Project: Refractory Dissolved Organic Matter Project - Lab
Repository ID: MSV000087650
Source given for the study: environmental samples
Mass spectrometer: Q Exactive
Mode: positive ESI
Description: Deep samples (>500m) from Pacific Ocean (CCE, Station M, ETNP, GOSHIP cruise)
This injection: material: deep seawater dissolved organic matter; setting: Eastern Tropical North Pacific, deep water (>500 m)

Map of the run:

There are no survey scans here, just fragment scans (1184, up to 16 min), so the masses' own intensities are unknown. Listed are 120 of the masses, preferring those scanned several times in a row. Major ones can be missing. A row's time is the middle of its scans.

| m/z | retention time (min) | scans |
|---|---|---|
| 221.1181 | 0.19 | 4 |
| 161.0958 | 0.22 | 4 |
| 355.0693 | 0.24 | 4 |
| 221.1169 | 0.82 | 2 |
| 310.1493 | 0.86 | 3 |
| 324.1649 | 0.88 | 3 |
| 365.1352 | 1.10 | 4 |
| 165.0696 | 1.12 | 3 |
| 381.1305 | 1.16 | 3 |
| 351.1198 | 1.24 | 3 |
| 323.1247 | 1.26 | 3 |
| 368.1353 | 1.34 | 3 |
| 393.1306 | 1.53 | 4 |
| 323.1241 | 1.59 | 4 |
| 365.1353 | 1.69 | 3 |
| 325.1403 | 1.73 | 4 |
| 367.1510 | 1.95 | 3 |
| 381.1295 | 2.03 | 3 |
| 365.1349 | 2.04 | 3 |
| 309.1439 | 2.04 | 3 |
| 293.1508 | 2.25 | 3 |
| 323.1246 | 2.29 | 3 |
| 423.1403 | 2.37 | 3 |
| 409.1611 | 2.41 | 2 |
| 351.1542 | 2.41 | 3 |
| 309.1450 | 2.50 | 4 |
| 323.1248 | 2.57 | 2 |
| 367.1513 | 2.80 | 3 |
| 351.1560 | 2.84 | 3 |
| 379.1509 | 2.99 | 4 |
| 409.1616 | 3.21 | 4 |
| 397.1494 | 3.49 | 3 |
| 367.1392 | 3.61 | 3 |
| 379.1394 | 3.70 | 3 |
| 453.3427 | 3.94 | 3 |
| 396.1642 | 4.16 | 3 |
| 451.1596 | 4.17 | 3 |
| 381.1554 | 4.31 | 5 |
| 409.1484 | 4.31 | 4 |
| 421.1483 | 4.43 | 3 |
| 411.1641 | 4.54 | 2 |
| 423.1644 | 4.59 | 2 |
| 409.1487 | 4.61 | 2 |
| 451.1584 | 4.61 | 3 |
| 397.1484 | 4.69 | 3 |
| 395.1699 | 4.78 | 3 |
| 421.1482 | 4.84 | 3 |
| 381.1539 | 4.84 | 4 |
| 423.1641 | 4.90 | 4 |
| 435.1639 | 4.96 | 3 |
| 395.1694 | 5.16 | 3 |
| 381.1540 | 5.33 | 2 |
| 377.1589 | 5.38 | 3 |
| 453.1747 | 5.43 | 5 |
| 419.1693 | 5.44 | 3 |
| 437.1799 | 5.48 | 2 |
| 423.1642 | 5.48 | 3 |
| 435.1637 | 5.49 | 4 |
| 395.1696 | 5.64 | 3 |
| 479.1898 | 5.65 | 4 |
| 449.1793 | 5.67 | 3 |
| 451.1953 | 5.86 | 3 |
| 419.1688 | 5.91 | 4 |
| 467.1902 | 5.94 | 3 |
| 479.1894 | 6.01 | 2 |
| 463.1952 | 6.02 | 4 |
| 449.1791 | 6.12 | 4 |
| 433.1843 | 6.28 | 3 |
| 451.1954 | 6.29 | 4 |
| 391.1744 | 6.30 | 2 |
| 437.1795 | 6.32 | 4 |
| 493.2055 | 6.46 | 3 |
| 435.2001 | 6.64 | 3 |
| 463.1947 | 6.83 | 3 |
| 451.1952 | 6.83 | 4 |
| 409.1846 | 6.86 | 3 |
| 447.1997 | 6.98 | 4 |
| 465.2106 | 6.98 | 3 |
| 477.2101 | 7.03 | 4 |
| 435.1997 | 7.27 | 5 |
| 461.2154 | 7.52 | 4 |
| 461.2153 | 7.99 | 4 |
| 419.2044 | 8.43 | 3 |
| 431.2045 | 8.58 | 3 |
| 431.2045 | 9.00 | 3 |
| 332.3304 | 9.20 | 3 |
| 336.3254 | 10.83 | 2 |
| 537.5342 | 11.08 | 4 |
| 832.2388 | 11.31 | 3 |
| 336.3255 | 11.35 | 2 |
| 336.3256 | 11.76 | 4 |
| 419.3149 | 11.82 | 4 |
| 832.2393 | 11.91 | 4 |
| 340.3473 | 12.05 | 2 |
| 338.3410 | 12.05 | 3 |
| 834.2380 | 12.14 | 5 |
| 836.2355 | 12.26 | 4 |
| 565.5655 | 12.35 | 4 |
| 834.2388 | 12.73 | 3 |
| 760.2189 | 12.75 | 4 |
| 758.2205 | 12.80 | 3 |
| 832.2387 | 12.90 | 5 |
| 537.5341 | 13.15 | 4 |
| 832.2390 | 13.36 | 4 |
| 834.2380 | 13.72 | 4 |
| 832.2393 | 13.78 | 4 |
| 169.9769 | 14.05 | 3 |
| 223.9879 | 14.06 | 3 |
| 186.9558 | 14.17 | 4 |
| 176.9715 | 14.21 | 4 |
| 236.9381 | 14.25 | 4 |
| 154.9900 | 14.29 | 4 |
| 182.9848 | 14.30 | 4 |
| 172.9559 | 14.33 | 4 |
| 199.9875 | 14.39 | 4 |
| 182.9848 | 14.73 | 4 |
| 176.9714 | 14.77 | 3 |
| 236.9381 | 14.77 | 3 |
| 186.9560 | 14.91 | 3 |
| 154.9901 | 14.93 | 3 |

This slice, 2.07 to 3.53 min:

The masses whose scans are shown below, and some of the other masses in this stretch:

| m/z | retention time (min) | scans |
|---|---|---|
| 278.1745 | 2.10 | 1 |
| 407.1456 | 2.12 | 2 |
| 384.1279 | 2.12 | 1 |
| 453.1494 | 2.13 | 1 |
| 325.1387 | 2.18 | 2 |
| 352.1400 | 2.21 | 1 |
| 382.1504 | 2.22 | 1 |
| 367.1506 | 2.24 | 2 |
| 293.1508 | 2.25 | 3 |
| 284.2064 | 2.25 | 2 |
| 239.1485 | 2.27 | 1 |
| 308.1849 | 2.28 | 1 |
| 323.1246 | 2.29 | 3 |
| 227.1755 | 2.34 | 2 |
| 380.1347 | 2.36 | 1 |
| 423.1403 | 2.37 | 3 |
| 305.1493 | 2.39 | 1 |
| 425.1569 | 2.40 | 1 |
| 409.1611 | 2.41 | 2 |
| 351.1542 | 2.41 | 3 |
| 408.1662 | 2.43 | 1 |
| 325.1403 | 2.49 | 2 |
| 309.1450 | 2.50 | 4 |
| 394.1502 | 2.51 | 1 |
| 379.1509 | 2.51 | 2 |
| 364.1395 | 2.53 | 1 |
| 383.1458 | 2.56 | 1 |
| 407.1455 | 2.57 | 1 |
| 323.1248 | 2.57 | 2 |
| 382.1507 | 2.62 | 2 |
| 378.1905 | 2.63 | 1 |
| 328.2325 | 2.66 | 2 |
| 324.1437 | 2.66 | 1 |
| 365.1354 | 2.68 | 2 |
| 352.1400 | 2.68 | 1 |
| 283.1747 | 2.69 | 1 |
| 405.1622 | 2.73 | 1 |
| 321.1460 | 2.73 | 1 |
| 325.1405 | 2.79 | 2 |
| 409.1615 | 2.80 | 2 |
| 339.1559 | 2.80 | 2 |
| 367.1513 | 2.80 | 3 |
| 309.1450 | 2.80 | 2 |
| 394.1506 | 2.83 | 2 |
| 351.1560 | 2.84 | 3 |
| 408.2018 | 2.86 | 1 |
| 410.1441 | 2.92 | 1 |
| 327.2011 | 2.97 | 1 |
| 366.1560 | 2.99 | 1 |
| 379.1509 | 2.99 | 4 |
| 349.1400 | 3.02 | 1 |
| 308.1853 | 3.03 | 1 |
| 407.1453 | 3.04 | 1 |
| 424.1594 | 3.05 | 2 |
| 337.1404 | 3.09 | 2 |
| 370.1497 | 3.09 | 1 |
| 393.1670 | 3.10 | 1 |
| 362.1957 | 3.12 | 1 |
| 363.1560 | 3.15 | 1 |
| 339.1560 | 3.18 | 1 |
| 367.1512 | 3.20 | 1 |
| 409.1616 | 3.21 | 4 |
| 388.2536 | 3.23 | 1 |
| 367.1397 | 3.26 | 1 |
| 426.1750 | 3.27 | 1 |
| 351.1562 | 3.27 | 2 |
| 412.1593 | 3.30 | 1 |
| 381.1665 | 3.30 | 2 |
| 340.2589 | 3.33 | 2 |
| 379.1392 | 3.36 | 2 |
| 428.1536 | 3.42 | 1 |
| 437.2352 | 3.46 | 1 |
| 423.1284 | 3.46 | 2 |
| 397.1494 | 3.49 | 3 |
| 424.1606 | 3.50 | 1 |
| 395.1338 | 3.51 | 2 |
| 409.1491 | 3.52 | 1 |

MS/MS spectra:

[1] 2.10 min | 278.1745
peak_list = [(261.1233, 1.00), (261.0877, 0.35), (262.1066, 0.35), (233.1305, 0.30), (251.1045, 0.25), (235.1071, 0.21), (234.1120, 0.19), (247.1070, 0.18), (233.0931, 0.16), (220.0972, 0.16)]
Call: Likely formula C16H23NO3 ([M+H]+, ion C16H24NO3+). Much of the strong signal is not assigned to this ion.

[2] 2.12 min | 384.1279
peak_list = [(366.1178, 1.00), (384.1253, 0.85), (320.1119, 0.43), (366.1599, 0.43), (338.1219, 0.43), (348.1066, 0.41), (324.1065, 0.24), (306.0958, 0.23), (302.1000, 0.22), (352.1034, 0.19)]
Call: Neutral losses: H2O to 366.1178, 2 H2O to 348.1066, CH2O2 to 338.1219, CH2O2 + H2O to 320.1119.

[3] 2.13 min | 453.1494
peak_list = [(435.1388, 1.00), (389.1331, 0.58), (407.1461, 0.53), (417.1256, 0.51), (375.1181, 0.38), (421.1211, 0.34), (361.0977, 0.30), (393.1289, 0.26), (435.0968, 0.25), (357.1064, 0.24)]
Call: Best ion formula, uncertain: C20H25N2O10+.
Fragment ions: m/z 435.1388 C20H23N2O9+; m/z 421.1211 C19H21N2O9+; m/z 393.1289 C18H21N2O8+; m/z 389.1331 C19H21N2O7+; m/z 375.1181 C18H19N2O7+; m/z 361.0977 C14H19NO10+•; m/z 357.1064 C18H17N2O6+

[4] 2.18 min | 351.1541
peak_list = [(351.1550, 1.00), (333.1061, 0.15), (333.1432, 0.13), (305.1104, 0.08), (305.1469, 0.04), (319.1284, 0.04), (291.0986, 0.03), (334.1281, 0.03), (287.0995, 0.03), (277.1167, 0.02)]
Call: Best ion formula, uncertain: C17H23N2O6+.

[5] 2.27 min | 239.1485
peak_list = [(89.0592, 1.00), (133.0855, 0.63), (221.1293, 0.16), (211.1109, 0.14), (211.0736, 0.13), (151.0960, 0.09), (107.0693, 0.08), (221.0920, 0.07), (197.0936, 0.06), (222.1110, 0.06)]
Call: [M+H]+ of C10H22O6; a weak lead is pentaethylene glycol, OCCOCCOCCOCCOCCO or something close to it.
Ranked candidates for C10H22O6 [M+H]+: pentaethylene glycol, OCCOCCOCCOCCOCCO: 0.43; not listed: 0.57
Fragment ions: m/z 151.0960 C6H15O4+; m/z 133.0855 C6H13O3+; m/z 107.0693 C4H11O3+; m/z 89.0592 C4H9O2+

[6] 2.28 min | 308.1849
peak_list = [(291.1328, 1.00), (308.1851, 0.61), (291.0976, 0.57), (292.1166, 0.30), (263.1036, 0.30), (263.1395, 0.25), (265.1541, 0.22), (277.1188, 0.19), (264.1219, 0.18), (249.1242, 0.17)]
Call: Likely metal adduct ion.

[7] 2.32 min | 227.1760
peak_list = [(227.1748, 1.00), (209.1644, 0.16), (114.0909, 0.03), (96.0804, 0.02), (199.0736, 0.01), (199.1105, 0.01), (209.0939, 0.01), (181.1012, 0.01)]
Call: Likely formula C12H22N2O2 ([M+H]+, ion C12H23N2O2+).
Ranked candidates for C12H22N2O2 [M+H]+: 1,8-diazacyclotetradeca-7,14-diene-7,14-diol, OC1=NCCCCCC(O)=NCCCCC1: 0.11; 1,8-diazacyclotetradecane-2,7-dione, O=C1CCCCC(=O)NCCCCCCN1: 0.05; not listed: 0.84
Fragment ions: m/z 227.1748 C12H23N2O2+ precursor; m/z 209.1644 C12H21N2O+; m/z 114.0909 C6H12NO+; m/z 96.0804 C6H10N+

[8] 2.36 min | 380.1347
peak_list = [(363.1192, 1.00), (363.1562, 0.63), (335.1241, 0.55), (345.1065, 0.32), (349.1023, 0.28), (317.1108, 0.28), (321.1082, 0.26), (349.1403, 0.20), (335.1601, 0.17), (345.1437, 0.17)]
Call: Likely metal adduct ion.

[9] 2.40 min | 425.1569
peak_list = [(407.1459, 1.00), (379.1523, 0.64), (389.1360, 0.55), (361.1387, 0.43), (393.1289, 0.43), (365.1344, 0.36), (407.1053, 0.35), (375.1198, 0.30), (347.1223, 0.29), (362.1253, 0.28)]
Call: Neutral losses: H2O to 407.1459, CH4O to 393.1289, 2 H2O to 389.1360, C2H4O2 to 365.1344.

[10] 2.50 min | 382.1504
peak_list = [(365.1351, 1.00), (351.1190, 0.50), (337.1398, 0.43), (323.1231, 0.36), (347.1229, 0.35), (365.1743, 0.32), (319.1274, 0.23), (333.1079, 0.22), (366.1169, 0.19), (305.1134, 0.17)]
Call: Likely metal adduct ion.

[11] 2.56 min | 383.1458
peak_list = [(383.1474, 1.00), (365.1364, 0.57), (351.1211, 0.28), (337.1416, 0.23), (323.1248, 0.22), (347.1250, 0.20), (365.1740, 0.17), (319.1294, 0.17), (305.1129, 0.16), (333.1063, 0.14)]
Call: Neutral losses: 2 H2O to 347.1250, C2H4O2 to 323.1248, CH2O2 + H2O to 319.1294.

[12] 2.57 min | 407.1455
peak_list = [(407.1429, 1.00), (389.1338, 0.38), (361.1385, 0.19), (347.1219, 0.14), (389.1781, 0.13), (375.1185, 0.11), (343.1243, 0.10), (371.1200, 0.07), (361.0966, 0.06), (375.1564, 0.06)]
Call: Neutral losses: H2O to 389.1338, CH4O to 375.1185, CH2O2 to 361.1385. Formula candidates: C19H23N2O8+, score 0.53. Top candidate: [M+H]+ of C19H22N2O8. Under C19H23N2O8+: fragment formulas: 389.1338 C19H21N2O7+, 375.1185 C18H19N2O7+, 361.1385 C18H21N2O6+, 347.1219 C17H19N2O6+.

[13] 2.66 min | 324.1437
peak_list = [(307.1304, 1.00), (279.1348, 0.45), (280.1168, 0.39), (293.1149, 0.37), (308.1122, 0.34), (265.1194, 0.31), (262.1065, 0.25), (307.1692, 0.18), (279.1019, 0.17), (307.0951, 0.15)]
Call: Best ion formula, uncertain: C16H22NO6+. The call may need more than this one scan.

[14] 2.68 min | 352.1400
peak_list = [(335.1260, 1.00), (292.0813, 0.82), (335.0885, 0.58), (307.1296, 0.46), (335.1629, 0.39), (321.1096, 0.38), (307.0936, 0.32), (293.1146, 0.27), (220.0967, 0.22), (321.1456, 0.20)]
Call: Likely metal adduct ion.

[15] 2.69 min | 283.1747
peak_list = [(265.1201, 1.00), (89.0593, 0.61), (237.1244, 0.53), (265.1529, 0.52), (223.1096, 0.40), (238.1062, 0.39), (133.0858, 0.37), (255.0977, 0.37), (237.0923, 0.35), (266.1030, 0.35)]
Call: By mass alone: 133.0858 C6H13O3+, 89.0593 C4H9O2+. Often a marker: 133.0858 (polyethylene glycol unit), 89.0593 (polyethylene glycol unit); isomers are possible.

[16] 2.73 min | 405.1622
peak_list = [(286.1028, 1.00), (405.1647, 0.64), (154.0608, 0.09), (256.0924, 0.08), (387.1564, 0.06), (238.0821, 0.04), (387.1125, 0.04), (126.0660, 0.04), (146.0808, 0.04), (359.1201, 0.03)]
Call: By mass alone: 154.0608 C6H8N3O2+. Formula candidates: C16H21N8O5+, score 0.10.

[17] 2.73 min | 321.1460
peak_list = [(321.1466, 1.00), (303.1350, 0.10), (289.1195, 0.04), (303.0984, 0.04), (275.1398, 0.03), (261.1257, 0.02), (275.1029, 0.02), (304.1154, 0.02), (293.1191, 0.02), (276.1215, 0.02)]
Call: Neutral losses: H2O to 303.1350, CH4O to 289.1195, CH2O2 to 275.1398, C2H6O to 275.1029.

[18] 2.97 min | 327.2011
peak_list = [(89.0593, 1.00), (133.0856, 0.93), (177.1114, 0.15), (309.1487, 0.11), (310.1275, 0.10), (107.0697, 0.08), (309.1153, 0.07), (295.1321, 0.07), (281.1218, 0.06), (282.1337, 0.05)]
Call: Likely heptaethylene glycol, OCCOCCOCCOCCOCCOCCOCCO (C14H30O8, [M+H]+).
Ranked candidates for C14H30O8 [M+H]+: heptaethylene glycol, OCCOCCOCCOCCOCCOCCOCCO: 0.84; not listed: 0.16
Fragment ions: m/z 177.1114 C8H17O4+ (piece *CCOCCOCCOCCO); m/z 133.0856 C6H13O3+ (piece *CCOCCOCCO); m/z 107.0697 C4H11O3+ (piece *OCCOCCO); m/z 89.0593 C4H9O2+ (piece *CCOCCO)

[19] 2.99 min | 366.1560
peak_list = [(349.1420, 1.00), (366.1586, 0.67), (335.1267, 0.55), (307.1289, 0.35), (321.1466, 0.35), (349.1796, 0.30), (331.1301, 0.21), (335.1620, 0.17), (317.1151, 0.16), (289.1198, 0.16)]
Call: No annotation.

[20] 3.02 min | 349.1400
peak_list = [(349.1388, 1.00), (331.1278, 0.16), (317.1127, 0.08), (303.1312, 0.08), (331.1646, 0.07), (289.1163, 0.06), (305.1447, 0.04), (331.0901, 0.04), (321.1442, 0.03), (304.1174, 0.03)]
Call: Neutral losses: H2O to 331.1278, CO to 321.1442, CH4O to 317.1127, CH3NO to 304.1174.

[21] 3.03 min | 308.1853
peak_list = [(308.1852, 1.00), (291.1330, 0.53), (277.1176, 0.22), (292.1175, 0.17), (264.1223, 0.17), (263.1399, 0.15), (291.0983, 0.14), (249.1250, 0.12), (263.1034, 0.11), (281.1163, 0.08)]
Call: Likely metal adduct ion.

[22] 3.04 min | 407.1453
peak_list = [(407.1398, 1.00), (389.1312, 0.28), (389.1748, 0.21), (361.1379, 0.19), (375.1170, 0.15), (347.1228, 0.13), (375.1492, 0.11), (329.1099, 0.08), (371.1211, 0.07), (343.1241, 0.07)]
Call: Neutral losses: C2H4O2 to 347.1228.

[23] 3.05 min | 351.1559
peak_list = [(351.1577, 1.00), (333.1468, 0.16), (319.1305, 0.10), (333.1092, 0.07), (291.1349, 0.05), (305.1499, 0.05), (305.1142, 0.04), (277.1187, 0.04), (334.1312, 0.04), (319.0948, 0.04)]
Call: Neutral losses: CH2O2 to 305.1499, C2H6O to 305.1142, C2H4O2 to 291.1349.

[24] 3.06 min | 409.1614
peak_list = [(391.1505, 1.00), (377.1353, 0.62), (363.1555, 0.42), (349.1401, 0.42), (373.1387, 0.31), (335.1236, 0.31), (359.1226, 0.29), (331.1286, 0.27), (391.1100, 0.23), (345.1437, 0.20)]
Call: Neutral losses: H2O to 391.1505, CH4O to 377.1353, CH2O2 to 363.1555, C2H4O2 to 349.1401. Formula candidates: C17H30O9P+, score 0.54; C22H26NaO6+, score 0.19. Top candidate: [M+H]+ of C17H29O9P. Under C17H30O9P+: assigned ions: 391.1505 C17H28O8P+, 377.1353 C16H26O8P+, 373.1387 C17H26O7P+, 363.1555 C16H28O7P+, 349.1401 C15H26O7P+, 345.1437 C16H26O6P+, 335.1236 C14H24O7P+, 331.1286 C15H24O6P+.

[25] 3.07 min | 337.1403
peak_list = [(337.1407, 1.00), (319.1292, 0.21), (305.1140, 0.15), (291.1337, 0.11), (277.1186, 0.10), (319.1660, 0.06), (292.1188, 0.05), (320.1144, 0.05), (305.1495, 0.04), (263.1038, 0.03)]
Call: Neutral losses: H2O to 319.1292, CH4O to 305.1140, CH2O2 to 291.1337, C2H4O2 to 277.1186.

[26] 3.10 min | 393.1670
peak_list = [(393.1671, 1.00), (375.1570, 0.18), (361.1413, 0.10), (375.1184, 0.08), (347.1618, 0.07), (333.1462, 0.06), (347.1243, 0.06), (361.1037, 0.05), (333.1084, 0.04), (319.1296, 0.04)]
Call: Best ion formula, uncertain: C22H26NaO5+. This scan alone may not settle the call.

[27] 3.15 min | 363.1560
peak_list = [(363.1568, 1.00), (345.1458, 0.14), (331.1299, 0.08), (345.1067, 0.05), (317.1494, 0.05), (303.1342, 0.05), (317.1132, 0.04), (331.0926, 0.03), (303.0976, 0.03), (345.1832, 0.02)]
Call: Neutral losses: H2O to 345.1458, CH4O to 331.1299, CH2O2 to 317.1494, C2H4O2 to 303.1342.

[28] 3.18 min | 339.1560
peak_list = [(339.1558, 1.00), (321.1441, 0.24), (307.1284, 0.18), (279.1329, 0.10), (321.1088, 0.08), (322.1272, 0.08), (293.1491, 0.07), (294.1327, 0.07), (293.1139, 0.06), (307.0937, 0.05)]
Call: Neutral losses: H2O to 321.1441, CH4O to 307.1284, CH2O2 to 293.1491, C2H6O to 293.1139.

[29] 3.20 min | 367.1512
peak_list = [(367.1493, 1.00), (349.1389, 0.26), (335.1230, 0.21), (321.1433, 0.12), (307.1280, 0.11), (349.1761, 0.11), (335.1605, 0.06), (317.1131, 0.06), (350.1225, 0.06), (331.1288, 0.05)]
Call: Best ion formula, uncertain: C20H24NaO5+. This scan alone may not settle the call.

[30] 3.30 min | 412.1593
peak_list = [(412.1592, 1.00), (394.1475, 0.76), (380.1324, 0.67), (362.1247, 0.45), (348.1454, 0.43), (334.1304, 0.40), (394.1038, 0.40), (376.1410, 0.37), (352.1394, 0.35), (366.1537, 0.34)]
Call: Best ion formula, uncertain: C19H26NO9+. This scan alone may not settle the call.

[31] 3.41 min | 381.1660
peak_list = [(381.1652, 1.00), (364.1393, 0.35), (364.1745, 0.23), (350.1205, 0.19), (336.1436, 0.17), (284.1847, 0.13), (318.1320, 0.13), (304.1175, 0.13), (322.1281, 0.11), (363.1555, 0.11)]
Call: Best ion formula, uncertain: C19H21N6O3+. This ion alone may not settle the call.
Fragment ions: m/z 381.1652 C19H21N6O3+ precursor; m/z 364.1393 C19H18N5O3+; m/z 363.1555 C19H19N6O2+; m/z 336.1436 C18H18N5O2+; m/z 322.1281 C17H16N5O2+; m/z 304.1175 C17H14N5O+

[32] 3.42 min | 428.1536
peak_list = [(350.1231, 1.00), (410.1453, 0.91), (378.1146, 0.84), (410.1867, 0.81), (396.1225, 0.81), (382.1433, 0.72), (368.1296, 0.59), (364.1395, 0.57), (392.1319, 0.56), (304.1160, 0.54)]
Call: Best ion formula, uncertain: C19H26NO10+. The call may need more than this one scan.

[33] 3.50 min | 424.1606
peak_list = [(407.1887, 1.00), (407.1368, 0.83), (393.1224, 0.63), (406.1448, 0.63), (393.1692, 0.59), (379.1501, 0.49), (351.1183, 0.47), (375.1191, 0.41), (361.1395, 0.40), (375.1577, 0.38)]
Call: No annotation.

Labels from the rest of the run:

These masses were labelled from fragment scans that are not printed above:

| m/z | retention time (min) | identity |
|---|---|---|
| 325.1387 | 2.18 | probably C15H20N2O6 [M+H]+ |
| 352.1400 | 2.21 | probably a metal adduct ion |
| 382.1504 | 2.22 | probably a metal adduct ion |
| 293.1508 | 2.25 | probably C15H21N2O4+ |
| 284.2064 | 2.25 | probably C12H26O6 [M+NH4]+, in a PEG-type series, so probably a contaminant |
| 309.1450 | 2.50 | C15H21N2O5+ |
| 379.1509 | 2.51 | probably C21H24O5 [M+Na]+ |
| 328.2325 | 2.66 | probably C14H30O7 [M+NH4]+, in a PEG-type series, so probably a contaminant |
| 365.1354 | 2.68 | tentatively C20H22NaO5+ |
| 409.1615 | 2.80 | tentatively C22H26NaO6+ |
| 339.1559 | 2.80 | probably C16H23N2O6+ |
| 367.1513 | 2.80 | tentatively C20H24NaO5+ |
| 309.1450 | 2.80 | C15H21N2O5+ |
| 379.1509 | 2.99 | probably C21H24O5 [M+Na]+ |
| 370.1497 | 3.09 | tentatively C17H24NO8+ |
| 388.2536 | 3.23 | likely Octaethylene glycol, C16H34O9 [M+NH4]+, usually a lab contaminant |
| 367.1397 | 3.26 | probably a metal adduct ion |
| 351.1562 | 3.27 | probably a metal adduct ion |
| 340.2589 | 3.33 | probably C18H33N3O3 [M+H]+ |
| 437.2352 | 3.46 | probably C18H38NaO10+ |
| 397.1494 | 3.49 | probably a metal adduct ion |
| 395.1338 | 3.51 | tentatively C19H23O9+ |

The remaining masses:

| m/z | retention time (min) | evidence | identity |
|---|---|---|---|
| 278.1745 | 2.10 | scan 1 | probably C16H23NO3 [M+H]+ (the spectrum may be mixed) |
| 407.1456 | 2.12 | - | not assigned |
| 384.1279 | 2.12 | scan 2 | not assigned |
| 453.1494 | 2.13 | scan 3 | tentatively C20H25N2O10+ |
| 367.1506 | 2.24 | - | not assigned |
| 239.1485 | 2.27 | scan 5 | tentatively pentaethylene glycol or an isomer, C10H22O6 [M+H]+, usually a lab contaminant |
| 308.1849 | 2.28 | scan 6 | probably a metal adduct ion |
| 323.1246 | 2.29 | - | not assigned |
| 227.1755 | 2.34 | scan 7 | probably C12H22N2O2 [M+H]+ |
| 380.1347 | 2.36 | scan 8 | probably a metal adduct ion |
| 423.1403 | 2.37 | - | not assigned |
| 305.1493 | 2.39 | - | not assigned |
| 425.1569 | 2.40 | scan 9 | not assigned |
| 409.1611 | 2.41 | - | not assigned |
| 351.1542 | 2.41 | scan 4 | tentatively C17H23N2O6+ |
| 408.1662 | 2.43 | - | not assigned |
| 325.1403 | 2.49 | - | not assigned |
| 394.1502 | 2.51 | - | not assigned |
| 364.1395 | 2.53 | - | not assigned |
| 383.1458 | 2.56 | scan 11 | not assigned |
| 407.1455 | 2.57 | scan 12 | not assigned |
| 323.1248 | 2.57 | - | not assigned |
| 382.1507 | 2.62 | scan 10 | probably a metal adduct ion |
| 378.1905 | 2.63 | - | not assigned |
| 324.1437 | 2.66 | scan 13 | tentatively C16H22NO6+ |
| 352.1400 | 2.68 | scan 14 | probably a metal adduct ion |
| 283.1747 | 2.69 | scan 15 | not assigned |
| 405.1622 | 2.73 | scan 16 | not assigned |
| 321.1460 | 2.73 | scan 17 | not assigned |
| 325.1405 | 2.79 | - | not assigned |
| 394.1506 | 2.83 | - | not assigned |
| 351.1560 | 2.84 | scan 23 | not assigned |
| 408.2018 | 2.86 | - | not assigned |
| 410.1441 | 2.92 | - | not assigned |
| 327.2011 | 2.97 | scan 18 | likely heptaethylene glycol, C14H30O8 [M+H]+, usually a lab contaminant |
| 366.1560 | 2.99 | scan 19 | not assigned |
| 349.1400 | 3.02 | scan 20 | not assigned |
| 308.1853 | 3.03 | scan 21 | probably a metal adduct ion |
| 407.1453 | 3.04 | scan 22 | not assigned |
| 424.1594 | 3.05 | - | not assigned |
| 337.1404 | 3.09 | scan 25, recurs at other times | not assigned (perhaps background, or a peak's tail) |
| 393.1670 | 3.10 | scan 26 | tentatively C22H26NaO5+ |
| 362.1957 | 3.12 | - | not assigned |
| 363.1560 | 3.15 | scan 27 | not assigned |
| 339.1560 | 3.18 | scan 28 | not assigned |
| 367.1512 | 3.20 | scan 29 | tentatively C20H24NaO5+ |
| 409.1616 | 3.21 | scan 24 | not assigned |
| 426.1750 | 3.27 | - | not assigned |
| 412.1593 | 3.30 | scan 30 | tentatively C19H26NO9+ |
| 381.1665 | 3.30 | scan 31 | tentatively C19H21N6O3+ |
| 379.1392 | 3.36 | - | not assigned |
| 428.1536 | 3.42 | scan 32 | tentatively C19H26NO10+ |
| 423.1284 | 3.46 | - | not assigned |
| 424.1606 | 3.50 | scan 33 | not assigned |
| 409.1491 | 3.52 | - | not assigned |